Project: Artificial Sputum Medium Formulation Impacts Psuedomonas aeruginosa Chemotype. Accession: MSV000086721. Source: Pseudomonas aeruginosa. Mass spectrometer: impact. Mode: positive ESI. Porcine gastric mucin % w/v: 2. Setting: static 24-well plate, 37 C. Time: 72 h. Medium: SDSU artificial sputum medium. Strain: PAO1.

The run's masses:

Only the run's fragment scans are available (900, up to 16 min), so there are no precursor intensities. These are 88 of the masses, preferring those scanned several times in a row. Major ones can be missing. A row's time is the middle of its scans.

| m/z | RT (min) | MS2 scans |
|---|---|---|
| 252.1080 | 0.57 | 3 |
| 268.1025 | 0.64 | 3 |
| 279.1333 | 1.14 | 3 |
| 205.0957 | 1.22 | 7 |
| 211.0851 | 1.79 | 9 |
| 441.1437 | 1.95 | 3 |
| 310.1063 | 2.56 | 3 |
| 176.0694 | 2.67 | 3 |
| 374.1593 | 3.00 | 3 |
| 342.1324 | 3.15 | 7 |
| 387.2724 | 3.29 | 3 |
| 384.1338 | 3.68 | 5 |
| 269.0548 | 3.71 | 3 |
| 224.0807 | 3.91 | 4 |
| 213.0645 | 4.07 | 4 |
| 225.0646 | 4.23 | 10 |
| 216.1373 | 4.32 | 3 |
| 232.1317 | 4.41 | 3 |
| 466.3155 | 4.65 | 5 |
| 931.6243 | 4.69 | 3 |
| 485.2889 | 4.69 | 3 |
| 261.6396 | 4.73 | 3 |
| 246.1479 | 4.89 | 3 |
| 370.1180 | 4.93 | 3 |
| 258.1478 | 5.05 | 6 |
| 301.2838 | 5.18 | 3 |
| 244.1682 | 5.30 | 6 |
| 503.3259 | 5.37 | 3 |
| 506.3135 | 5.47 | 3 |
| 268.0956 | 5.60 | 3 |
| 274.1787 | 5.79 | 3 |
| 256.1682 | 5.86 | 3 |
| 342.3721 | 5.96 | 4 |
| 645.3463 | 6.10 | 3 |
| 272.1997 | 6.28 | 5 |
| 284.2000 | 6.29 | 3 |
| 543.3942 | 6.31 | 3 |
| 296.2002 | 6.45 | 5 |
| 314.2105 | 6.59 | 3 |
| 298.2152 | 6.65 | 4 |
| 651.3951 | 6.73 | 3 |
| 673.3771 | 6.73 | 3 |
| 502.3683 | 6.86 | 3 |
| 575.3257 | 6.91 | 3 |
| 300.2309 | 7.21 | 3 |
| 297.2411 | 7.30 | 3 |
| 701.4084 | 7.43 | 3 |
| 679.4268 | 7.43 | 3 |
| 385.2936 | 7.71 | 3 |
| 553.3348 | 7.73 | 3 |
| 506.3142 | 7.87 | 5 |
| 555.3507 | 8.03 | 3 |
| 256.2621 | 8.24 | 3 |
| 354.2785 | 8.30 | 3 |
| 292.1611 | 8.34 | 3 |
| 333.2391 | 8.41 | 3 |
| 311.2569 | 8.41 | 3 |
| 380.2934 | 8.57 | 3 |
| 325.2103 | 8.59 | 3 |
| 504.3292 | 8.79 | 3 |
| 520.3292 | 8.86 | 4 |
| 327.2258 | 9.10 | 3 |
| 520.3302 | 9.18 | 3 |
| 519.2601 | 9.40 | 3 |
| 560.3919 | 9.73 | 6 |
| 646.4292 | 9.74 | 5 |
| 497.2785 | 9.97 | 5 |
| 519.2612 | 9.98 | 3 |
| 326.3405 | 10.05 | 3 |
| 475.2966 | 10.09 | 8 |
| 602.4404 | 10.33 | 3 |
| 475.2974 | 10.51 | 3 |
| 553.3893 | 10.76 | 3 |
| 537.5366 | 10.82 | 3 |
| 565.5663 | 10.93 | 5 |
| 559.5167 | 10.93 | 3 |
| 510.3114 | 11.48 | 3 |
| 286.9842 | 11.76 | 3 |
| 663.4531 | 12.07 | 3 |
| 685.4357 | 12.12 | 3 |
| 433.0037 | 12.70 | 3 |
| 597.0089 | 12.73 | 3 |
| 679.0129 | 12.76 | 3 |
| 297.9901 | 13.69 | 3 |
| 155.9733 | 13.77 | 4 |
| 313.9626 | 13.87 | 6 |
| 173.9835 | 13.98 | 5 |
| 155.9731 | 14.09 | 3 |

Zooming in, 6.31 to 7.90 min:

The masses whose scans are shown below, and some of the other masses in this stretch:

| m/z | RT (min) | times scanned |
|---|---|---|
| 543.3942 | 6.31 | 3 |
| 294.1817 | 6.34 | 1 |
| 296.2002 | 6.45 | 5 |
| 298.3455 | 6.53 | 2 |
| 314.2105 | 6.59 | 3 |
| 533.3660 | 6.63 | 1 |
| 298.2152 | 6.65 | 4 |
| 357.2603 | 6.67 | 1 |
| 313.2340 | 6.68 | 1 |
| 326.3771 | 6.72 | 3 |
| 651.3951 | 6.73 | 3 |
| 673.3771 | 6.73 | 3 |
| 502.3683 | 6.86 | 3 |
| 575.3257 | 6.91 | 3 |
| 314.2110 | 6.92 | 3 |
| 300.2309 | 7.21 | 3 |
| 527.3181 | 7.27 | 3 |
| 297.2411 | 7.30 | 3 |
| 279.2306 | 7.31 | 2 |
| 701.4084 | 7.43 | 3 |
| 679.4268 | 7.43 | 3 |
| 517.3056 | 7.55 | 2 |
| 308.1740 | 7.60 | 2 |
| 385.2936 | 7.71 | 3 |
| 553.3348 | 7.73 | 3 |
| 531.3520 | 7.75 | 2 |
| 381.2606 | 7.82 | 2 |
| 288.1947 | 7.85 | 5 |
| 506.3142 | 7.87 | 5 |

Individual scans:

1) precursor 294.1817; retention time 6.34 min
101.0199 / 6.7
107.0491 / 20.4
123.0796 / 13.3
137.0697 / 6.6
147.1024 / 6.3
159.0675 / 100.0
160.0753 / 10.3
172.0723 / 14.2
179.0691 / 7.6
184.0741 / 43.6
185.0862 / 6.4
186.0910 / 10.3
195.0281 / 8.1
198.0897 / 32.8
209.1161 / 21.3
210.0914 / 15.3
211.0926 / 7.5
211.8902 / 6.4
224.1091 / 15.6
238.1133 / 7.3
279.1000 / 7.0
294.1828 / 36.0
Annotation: Fragments with one fitting formula: 107.0491 C7H7O+.

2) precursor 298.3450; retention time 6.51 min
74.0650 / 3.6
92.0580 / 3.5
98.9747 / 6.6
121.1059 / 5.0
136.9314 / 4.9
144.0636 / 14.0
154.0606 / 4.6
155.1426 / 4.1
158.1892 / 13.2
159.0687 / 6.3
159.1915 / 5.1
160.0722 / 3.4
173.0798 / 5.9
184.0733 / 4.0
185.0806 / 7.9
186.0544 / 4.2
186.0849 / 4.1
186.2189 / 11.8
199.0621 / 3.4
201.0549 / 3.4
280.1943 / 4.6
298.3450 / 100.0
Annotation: Tentative composition C20H44N+.

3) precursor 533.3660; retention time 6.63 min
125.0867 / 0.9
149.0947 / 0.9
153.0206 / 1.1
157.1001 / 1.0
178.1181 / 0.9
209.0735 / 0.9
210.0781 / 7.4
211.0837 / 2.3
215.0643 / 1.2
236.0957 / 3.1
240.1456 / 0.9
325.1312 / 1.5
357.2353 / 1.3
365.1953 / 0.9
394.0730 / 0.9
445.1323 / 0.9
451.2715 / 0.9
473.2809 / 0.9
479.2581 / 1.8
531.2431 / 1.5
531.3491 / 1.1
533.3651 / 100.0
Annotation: Fragments with one fitting formula: 157.1001 C12H13+.

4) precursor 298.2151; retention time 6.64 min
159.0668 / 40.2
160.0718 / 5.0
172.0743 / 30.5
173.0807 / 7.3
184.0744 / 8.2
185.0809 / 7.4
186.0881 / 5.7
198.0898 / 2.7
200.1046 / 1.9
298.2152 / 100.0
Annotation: Tentatively CCCCCCCCC=CCc1cc(=O)c2ccccc2[nH]1 or a related isomer (C20H27NO, [M+H]+). Class: Quinolines and derivatives.
Peaks: m/z 159.0668 C10H9NO+•; m/z 172.0743 C11H10NO+; m/z 198.0898 C13H12NO+; m/z 200.1046 C13H14NO+ (loss of C7H14); m/z 298.2152 C20H28NO+ precursor

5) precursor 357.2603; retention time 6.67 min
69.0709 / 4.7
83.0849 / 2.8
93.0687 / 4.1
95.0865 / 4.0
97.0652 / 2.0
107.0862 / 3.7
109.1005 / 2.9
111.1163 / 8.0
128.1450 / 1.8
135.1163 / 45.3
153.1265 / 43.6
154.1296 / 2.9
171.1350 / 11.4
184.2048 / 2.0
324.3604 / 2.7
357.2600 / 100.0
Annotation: Likely formula C20H36O5 ([M+H]+, ion C20H37O5+). This scan alone may not settle the call.
Peaks: m/z 83.0849 C6H11+; m/z 93.0687 C7H9+; m/z 109.1005 C8H13+; m/z 111.1163 C8H15+; m/z 135.1163 C10H15+; m/z 153.1265 C10H17O+; m/z 357.2600 C20H37O5+ precursor

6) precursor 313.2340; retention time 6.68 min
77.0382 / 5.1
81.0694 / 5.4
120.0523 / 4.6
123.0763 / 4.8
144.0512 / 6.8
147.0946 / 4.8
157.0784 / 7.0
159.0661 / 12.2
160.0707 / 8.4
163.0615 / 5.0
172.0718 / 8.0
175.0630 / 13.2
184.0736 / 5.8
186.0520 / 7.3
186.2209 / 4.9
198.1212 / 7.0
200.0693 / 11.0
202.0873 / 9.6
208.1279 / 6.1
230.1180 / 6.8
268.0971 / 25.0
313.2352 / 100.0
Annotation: Fragments with one fitting formula: 81.0694 C6H9+, 77.0382 C6H5+.

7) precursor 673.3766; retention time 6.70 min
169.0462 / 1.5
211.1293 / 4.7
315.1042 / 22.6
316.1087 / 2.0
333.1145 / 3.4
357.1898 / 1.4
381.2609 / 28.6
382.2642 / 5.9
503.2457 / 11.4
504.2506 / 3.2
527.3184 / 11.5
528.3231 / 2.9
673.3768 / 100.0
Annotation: Tentatively Rha-Rha-C10-C10, CCCCCCCC(CC(=O)O)OC(=O)CC(CCCCCCC)OC1OC(C)C(O)C(O)C1OC1OC(C)C(O)C(O)C1O or a related isomer (C32H58O13, [M+Na]+). Class: Fatty Acyls.
Peaks: m/z 169.0462 C6H10NaO4+; m/z 211.1293 C10H20NaO3+; m/z 357.1898 C18H29O7+; m/z 381.2609 C22H37O5+; m/z 673.3768 C32H58NaO13+ precursor

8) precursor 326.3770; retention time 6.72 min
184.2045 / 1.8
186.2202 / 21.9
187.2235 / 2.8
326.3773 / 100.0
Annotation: Likely Didecyl-dimethylammonium, CCCCCCCCCC[N+](C)(C)CCCCCCCCCC or a close isomer (C22H48N, [M]+). Class: Organonitrogen compounds.
Peaks: m/z 184.2045 C12H26N+; m/z 186.2202 C12H28N+; m/z 326.3773 C22H48N+ precursor

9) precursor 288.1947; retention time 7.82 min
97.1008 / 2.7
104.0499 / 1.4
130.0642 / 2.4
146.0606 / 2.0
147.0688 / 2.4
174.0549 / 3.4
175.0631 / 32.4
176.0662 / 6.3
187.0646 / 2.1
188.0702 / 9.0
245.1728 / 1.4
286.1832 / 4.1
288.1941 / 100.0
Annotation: Composition C18H26NO2+; not identified further. This scan alone may not settle the call.

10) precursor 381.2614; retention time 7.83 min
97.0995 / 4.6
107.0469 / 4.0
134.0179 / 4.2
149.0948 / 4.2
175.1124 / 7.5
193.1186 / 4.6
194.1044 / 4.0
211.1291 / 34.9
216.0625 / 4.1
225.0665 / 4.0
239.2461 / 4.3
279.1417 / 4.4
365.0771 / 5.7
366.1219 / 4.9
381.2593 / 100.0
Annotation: Tentative composition C20H38NaO5+. This scan alone may not settle the call.
Peaks: m/z 97.0995 C7H13+; m/z 107.0469 C5H8NaO+; m/z 149.0948 C10H13O+; m/z 193.1186 C10H18NaO2+; m/z 211.1291 C10H20NaO3+; m/z 381.2593 C20H38NaO5+ precursor

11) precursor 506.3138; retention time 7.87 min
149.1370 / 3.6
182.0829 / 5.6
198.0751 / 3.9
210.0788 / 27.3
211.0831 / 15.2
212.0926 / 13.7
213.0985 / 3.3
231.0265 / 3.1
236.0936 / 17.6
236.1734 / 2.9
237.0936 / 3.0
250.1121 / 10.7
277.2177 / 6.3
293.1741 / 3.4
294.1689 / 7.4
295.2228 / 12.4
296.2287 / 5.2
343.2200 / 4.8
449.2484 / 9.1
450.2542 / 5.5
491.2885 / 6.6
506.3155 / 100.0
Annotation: Unassigned.

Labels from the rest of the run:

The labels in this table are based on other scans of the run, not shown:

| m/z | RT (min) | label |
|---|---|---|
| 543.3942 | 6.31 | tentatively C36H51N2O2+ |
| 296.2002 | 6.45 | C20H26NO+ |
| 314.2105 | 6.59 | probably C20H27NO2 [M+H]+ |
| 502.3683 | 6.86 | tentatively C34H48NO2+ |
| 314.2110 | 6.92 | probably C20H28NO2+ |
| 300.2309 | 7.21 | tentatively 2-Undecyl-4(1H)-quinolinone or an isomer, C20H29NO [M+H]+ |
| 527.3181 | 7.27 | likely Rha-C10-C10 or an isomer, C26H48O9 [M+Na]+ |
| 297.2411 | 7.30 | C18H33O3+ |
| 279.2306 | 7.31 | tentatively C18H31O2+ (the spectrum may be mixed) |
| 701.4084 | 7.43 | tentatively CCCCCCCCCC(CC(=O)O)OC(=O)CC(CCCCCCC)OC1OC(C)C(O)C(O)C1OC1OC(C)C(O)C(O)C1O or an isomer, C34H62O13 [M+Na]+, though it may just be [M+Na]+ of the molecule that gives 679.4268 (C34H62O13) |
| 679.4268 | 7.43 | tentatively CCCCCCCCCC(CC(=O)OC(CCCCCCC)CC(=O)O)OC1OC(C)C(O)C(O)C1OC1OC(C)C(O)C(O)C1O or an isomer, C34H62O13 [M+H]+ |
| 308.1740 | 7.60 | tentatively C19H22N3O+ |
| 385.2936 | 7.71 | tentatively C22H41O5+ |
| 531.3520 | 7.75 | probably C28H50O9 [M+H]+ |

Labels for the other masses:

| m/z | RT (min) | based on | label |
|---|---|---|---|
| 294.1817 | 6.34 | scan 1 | unlabelled |
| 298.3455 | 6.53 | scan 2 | tentatively C20H44N+ |
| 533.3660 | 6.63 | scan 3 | unlabelled |
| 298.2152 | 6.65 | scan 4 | tentatively CCCCCCCCC=CCc1cc(=O)c2ccccc2[nH]1 or an isomer, C20H27NO [M+H]+ |
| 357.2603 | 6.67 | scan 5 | probably C20H36O5 [M+H]+ |
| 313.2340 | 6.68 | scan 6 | unlabelled |
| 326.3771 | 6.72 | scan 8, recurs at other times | likely Didecyl-dimethylammonium or an isomer, C22H48N [M]+, usually a lab contaminant (perhaps background, or a peak's tail) |
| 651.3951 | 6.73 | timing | probably [M+H]+ of the molecule that gives 673.3771 (tentatively Rha-Rha-C10-C10 or an isomer) |
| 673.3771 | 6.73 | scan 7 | tentatively Rha-Rha-C10-C10 or an isomer, C32H58O13 [M+Na]+ |
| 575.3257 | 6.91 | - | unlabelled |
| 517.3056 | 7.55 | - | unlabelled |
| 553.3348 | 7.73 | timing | probably [M+Na]+ of the molecule that gives 531.3520 (C28H50O9) |
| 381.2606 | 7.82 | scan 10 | tentatively C20H38NaO5+ |
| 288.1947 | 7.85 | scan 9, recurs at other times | probably C18H26NO2+ (perhaps background, or a peak's tail) |
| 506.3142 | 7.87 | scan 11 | unlabelled |

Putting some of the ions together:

- At 6.73 min, 2 masses probably come from one molecule, tentatively Rha-Rha-C10-C10 or an isomer (C32H58O13): 673.3771 [M+Na]+ and 651.3951 [M+H]+.
- At 7.75 min, 2 masses probably come from one molecule, C28H50O9: 531.3520 [M+H]+ and 553.3348 [M+Na]+.